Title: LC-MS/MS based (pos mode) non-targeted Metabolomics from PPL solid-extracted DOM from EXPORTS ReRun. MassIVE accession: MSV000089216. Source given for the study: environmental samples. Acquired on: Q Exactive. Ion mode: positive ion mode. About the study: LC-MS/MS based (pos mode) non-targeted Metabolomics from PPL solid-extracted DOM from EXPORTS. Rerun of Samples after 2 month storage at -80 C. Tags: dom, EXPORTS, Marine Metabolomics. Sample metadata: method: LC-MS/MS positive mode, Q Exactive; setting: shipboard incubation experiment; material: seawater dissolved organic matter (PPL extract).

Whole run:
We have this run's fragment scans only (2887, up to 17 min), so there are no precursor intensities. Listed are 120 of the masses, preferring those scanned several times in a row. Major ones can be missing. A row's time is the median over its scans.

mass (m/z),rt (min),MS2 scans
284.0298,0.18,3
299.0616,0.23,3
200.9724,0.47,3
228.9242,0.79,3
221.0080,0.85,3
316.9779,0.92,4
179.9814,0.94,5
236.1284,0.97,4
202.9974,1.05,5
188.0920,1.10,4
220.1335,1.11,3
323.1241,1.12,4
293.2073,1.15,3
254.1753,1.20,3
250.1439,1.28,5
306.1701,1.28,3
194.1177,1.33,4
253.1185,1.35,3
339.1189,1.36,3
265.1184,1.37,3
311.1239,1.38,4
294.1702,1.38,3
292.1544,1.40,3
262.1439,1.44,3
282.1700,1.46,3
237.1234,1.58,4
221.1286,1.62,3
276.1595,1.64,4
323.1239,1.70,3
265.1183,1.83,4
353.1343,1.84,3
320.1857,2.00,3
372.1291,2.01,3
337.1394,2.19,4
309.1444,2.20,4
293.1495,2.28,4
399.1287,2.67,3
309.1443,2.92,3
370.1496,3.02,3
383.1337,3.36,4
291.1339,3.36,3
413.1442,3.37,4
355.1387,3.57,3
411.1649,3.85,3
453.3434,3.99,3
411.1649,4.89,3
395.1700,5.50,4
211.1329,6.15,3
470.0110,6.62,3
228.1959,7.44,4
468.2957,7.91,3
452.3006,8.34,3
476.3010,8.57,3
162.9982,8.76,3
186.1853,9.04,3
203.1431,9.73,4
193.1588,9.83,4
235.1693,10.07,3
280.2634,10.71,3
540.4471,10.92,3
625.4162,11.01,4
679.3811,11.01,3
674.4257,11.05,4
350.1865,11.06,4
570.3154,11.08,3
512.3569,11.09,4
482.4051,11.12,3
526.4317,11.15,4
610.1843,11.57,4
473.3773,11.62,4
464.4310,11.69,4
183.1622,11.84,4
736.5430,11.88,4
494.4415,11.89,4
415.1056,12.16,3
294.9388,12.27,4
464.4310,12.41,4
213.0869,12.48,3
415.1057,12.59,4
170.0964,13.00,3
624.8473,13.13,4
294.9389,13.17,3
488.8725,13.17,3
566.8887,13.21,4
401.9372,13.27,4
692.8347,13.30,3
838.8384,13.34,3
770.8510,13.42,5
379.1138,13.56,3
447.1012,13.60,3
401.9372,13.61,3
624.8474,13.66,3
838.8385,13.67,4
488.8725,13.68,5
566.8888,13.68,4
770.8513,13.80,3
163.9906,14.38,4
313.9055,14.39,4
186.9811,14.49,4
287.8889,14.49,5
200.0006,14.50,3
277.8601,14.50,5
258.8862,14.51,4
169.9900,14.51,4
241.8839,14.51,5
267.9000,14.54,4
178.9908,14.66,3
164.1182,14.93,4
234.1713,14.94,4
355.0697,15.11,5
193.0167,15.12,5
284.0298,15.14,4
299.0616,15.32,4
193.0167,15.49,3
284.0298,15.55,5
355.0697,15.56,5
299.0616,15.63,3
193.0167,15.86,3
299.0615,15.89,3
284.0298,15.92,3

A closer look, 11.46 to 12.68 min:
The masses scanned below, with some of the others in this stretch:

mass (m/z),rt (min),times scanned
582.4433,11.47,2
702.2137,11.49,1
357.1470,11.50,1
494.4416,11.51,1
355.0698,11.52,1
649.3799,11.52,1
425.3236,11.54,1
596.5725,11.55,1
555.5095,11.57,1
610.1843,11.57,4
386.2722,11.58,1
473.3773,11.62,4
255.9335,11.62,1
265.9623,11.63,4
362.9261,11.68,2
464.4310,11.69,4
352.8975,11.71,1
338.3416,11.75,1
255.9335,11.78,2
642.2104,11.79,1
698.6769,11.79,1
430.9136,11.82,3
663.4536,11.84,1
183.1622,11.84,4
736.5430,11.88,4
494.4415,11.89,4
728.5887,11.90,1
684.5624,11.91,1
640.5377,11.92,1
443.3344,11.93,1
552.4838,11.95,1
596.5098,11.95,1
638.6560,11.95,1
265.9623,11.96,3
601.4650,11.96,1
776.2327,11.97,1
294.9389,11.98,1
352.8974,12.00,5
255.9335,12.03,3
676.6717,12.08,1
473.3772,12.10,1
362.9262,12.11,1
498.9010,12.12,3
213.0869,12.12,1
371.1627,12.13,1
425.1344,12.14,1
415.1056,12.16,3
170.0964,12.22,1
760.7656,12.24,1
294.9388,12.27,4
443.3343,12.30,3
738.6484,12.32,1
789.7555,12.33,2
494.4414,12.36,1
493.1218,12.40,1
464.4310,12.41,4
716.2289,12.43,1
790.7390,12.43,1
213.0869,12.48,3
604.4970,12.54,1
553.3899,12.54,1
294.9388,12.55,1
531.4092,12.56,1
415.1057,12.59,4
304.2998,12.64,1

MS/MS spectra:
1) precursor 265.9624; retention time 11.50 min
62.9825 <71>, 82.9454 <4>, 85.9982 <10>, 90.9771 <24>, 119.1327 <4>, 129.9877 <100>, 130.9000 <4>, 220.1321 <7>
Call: Likely inorganic or metal-containing ion. (p = 0.80)

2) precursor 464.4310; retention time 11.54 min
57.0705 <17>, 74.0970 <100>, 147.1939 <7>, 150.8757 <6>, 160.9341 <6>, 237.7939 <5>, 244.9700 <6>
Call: Low-mass fragments fit 74.0970 C4H12N+, 57.0705 C4H9+.

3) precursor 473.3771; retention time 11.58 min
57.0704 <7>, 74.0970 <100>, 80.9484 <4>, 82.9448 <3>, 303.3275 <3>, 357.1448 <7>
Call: Formula candidates: C26H53N2O3S+ 0.24. Low-mass fragments fit 74.0970 C4H12N+, 57.0704 C4H9+.

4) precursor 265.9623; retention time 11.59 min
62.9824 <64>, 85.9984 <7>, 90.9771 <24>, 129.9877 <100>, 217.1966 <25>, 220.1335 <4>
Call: Likely inorganic or metal-containing ion. (p = 0.80)

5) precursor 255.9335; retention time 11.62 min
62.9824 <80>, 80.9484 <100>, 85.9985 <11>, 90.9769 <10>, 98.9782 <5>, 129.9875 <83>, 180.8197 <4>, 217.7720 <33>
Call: Likely inorganic or metal-containing ion. (p = 0.80)

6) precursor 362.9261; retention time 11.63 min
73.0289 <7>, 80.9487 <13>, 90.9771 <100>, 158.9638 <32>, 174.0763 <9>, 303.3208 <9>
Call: Likely salt cluster ion. (p = 0.94)

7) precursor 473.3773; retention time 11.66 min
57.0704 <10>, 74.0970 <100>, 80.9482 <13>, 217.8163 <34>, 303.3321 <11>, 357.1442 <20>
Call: Low-mass fragments fit 74.0970 C4H12N+, 57.0704 C4H9+.

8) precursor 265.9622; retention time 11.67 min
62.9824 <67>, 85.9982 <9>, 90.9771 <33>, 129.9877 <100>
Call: Likely inorganic or metal-containing ion. (p = 0.80)

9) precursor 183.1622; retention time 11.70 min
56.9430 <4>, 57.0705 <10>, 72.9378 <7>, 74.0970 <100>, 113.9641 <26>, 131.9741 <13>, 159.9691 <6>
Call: Low-mass fragments fit 74.0970 C4H12N+.

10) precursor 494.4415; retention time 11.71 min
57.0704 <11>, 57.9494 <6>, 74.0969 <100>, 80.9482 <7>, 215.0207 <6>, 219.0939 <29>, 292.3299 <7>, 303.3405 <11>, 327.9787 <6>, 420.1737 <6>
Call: Best ion formula, uncertain: C27H60NO6+. This ion alone may not settle the call. (p = 0.63).
Fragment ions: 74.0969: C4H12N+; 57.0704: C4H9+

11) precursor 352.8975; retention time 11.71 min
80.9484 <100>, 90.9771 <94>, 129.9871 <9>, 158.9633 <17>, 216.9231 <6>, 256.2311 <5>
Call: Likely inorganic or metal-containing ion. (p = 0.80)

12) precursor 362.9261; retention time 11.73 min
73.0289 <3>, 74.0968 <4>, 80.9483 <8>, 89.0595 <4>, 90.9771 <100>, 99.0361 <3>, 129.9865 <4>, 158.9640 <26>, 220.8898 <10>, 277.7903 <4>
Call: Likely salt cluster ion. (p = 0.94)

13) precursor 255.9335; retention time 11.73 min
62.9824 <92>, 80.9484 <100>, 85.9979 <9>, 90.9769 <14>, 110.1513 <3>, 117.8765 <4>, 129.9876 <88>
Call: Likely inorganic or metal-containing ion. (p = 0.80)

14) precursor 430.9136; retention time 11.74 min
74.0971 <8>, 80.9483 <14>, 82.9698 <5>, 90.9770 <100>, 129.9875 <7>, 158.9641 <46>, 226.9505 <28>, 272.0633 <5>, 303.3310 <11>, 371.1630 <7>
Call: Likely salt cluster ion. (p = 0.84)

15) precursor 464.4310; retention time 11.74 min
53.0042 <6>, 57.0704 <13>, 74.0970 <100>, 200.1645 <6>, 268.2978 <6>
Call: Low-mass fragments fit 74.0970 C4H12N+, 57.0704 C4H9+.

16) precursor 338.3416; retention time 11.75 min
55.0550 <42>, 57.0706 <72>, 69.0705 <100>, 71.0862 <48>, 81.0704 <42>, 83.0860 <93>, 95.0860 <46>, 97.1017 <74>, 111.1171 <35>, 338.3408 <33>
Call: Likely formula C22H43NO ([M+H]+, ion C22H44NO+). (p = 0.93).
Fragment ions: 338.3408: C22H44NO+ (precursor); 111.1171: C8H15+; 97.1017: C7H13+; 95.0860: C7H11+; 83.0860: C6H11+; 81.0704: C6H9+; 71.0862: C5H11+; 69.0705: C5H9+; 57.0706: C4H9+; 55.0550: C4H7+

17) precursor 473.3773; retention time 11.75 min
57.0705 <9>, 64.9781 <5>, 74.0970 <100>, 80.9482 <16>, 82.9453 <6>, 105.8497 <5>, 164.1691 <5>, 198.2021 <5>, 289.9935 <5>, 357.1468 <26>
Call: Formula candidates: C26H53N2O3S+ 0.15. Low-mass fragments fit 74.0970 C4H12N+, 57.0705 C4H9+.

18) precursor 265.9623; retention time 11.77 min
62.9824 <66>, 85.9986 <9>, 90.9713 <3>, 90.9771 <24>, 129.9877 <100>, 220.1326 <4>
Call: Likely inorganic or metal-containing ion. (p = 0.80)

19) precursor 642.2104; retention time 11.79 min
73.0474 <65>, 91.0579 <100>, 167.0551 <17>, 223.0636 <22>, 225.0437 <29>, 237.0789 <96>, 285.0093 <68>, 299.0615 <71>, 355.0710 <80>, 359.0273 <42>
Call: Likely siloxane background ion. (p = 0.95)

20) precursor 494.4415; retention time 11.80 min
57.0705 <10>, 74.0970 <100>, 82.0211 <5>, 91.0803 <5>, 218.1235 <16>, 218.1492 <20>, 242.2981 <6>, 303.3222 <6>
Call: Low-mass fragments fit 74.0970 C4H12N+, 57.0705 C4H9+.

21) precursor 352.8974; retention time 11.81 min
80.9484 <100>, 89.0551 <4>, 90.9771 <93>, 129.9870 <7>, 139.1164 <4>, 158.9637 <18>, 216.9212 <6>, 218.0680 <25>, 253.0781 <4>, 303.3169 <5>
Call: Likely inorganic or metal-containing ion. (p = 0.80)

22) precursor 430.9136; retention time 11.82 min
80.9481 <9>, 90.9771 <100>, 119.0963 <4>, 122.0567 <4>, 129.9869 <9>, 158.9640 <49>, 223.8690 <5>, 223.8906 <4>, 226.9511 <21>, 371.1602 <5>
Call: Likely salt cluster ion. (p = 0.84)

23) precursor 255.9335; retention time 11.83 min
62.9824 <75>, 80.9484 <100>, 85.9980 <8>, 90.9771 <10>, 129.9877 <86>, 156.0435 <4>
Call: Likely inorganic or metal-containing ion. (p = 0.80)

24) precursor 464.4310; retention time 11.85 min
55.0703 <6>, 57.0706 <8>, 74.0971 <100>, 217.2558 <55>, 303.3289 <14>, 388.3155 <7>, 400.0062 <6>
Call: The ion is C26H58NO5+. (p = 0.97). Likely class: Organooxygen compounds. A better scan would help confirm this.
Fragment ions: 57.0706: C4H9+

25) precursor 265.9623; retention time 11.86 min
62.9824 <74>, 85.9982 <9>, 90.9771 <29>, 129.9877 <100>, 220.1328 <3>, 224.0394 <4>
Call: Likely inorganic or metal-containing ion. (p = 0.80)

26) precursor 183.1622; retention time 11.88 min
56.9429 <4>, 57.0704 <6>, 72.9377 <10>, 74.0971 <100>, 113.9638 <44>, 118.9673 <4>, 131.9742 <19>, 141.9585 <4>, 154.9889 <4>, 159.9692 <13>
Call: Low-mass fragments fit 74.0971 C4H12N+.

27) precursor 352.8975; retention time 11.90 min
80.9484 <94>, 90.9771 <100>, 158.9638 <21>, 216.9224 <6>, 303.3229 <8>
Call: Likely inorganic or metal-containing ion. (p = 0.80)

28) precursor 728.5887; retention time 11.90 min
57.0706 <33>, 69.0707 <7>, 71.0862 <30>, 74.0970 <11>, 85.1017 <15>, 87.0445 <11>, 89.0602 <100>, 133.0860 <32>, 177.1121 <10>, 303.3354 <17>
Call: [M+NH4]+ of C38H78O11; a weak lead is CCCCCCCCCCCCCCCCCCOCCOCCOCCOCCOCCOCCOCCOCCOCCOCCO or something close to it. (p = 0.67). Likely class: Organooxygen compounds.
Fragment ions: 87.0445: C4H7O2+; 85.1017: C6H13+; 71.0862: C5H11+; 69.0707: C5H9+; 57.0706: C4H9+

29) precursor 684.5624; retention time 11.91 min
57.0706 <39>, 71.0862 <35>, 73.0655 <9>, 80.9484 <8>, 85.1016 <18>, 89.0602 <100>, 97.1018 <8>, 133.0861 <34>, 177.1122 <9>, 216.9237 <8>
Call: [M+NH4]+ of C36H74O10; a weak lead is CCCCCCCCCCCCCCCCCCOCCOCCOCCOCCOCCOCCOCCOCCOCCO or something close to it. (p = 0.52). Likely class: Organooxygen compounds.
Fragment ions: 97.1018: C7H13+; 85.1016: C6H13+; 73.0655: C4H9O+; 71.0862: C5H11+; 57.0706: C4H9+

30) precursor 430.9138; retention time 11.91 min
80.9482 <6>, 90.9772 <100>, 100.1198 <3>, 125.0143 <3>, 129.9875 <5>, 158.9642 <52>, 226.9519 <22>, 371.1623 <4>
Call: Likely salt cluster ion. (p = 0.84)

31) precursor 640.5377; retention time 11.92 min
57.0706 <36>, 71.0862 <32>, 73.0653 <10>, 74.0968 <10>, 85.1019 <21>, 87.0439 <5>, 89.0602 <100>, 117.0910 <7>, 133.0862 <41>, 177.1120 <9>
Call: [M+NH4]+ of C34H70O9; a weak lead is CCCCCCCCCCCCCCCCCCOCCOCCOCCOCCOCCOCCOCCOCCO or something close to it. (p = 0.61). Likely class: Organooxygen compounds.
Fragment ions: 117.0910: C6H13O2+; 87.0439: C4H7O2+; 85.1019: C6H13+; 73.0653: C4H9O+; 71.0862: C5H11+; 57.0706: C4H9+

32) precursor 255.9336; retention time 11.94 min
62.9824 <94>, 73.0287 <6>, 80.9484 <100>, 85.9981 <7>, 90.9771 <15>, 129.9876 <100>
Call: Likely inorganic or metal-containing ion. (p = 0.80)

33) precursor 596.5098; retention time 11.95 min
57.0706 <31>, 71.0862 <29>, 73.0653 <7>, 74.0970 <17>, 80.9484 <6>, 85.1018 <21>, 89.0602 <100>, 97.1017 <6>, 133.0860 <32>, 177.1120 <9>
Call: Likely formula C32H66O8 ([M+NH4]+, ion C32H70NO8+). (p = 0.84). Likely class: Organooxygen compounds.
Structure candidates for C32H66O8 [M+NH4]+, most likely first: CCCCCCCCCCCCCCCCCCOCCOCCOCCOCCOCCOCCOCCO: 0.49; other: 0.51
Fragment ions: 97.1017: C7H13+; 85.1018: C6H13+; 73.0653: C4H9O+; 71.0862: C5H11+; 57.0706: C4H9+

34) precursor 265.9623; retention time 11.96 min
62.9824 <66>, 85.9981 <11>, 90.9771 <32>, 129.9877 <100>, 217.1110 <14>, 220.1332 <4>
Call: Likely inorganic or metal-containing ion. (p = 0.80)

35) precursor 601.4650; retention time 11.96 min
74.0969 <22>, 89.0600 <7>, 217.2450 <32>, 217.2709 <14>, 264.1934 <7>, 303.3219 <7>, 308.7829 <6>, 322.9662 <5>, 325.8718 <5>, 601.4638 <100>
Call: Appears at about the same time as scan 33, and together they fit one molecule, C32H66O8, as [M+NH4]+ there and [M+Na]+ here. The ion is then C32H66NaO8+.

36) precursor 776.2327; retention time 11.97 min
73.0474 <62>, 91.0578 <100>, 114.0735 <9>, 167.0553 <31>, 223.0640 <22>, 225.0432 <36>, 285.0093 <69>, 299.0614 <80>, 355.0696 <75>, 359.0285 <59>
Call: Likely siloxane background ion. (p = 0.95)

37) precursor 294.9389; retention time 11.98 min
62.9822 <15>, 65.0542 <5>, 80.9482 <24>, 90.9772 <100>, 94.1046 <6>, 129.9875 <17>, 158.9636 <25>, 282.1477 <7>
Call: Likely salt cluster ion. (p = 0.80)

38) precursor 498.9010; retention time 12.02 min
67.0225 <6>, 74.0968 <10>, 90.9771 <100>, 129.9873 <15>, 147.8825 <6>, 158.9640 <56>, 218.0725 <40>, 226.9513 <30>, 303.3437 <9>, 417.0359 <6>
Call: Likely salt cluster ion. (p = 0.96)

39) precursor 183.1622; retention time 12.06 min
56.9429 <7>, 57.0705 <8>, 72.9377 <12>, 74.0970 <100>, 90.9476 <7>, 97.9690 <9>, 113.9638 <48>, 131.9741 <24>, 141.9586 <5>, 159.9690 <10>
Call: Low-mass fragments fit 74.0970 C4H12N+.

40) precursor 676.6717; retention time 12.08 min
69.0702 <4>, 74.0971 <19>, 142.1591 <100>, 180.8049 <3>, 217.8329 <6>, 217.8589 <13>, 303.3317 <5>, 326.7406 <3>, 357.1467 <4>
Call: Formula candidates: C43H86N3O2+ 0.17. Low-mass fragments fit 142.1591 C9H20N+, 74.0971 C4H12N+.

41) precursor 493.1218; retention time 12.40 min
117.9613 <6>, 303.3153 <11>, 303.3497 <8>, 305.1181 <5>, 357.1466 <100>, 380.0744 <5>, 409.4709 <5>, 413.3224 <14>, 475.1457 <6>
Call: Formula candidates: C23H22N2NaO9+ 0.26.

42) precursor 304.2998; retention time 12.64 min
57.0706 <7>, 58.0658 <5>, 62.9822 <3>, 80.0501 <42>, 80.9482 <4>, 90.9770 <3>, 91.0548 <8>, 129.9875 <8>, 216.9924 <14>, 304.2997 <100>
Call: Likely Cetylpyridinium, CCCCCCCCCCCCCCCC[n+]1ccccc1 or a close isomer (C21H38N, [M]+). (p = 0.90). Likely class: Pyridines and derivatives.
Fragment ions: 304.2997: C21H38N+ (precursor); 91.0548: C7H7+; 80.0501: C5H6N+; 58.0658: C3H8N+; 57.0706: C4H9+

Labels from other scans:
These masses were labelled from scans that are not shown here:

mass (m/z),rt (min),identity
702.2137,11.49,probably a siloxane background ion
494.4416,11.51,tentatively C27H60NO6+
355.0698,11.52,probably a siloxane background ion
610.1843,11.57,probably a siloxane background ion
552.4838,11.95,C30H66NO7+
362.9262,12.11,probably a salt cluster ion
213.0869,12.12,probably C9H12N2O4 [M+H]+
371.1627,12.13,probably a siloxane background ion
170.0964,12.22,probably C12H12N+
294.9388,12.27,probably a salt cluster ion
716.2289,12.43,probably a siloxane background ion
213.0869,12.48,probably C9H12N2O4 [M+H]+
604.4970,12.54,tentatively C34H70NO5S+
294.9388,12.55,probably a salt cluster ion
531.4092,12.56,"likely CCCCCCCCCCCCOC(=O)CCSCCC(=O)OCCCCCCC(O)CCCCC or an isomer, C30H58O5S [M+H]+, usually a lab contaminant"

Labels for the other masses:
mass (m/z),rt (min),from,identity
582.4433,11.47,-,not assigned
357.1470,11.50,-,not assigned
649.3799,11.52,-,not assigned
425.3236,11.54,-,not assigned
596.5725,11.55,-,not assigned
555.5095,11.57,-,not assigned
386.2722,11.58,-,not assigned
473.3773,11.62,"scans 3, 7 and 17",not assigned
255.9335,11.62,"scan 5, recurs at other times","probably an inorganic or metal-containing ion (perhaps background, or a peak's tail)"
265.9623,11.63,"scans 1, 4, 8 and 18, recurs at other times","probably an inorganic or metal-containing ion (perhaps background, or a peak's tail)"
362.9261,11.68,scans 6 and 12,probably a salt cluster ion
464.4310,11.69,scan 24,probably C26H58NO5+
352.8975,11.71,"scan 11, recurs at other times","probably an inorganic or metal-containing ion (perhaps background, or a peak's tail)"
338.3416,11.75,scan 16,probably C22H43NO [M+H]+
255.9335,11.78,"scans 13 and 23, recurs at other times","probably an inorganic or metal-containing ion (perhaps background, or a peak's tail)"
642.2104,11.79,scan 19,probably a siloxane background ion
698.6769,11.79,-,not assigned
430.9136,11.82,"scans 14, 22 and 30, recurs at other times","probably a salt cluster ion (perhaps background, or a peak's tail)"
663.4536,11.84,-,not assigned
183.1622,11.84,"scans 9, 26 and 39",not assigned
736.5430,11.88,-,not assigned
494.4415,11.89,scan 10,tentatively C27H60NO6+
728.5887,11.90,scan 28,"tentatively CCCCCCCCCCCCCCCCCCOCCOCCOCCOCCOCCOCCOCCOCCOCCOCCO or an isomer, C38H78O11 [M+NH4]+, usually a lab contaminant"
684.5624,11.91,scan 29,"tentatively CCCCCCCCCCCCCCCCCCOCCOCCOCCOCCOCCOCCOCCOCCOCCO or an isomer, C36H74O10 [M+NH4]+, usually a lab contaminant"
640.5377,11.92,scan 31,"tentatively CCCCCCCCCCCCCCCCCCOCCOCCOCCOCCOCCOCCOCCOCCO or an isomer, C34H70O9 [M+NH4]+, usually a lab contaminant"
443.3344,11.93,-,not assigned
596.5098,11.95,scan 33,probably C32H66O8 [M+NH4]+
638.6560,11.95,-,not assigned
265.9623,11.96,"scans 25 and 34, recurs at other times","probably an inorganic or metal-containing ion (perhaps background, or a peak's tail)"
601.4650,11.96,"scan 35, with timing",probably [M+Na]+ of the molecule that gives 596.5098 (C32H66O8)
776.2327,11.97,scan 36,probably a siloxane background ion
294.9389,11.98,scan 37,probably a salt cluster ion
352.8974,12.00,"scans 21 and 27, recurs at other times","probably an inorganic or metal-containing ion (perhaps background, or a peak's tail)"
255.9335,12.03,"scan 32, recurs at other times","probably an inorganic or metal-containing ion (perhaps background, or a peak's tail)"
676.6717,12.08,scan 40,not assigned
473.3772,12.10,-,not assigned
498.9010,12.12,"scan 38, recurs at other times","probably a salt cluster ion (perhaps background, or a peak's tail)"
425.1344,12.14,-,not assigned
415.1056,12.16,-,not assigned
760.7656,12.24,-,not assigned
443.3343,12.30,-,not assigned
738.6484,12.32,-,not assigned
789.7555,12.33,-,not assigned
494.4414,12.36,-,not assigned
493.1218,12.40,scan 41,not assigned
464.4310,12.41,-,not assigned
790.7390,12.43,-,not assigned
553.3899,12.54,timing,"probably [M+Na]+ of the molecule that gives 531.4092 (likely CCCCCCCCCCCCOC(=O)CCSCCC(=O)OCCCCCCC(O)CCCCC or an isomer), usually a lab contaminant"
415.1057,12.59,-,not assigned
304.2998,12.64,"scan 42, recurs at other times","likely Cetylpyridinium or an isomer, C21H38N [M]+, usually a lab contaminant (perhaps background, or a peak's tail)"

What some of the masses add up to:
- At 11.95 min, 2 masses probably come from one molecule, C32H66O8: 596.5098 [M+NH4]+ and 601.4650 [M+Na]+.
- At 12.56 min, 2 masses probably come from one molecule, likely CCCCCCCCCCCCOC(=O)CCSCCC(=O)OCCCCCCC(O)CCCCC or an isomer (C30H58O5S), usually a lab contaminant: 531.4092 [M+H]+ and 553.3899 [M+Na]+.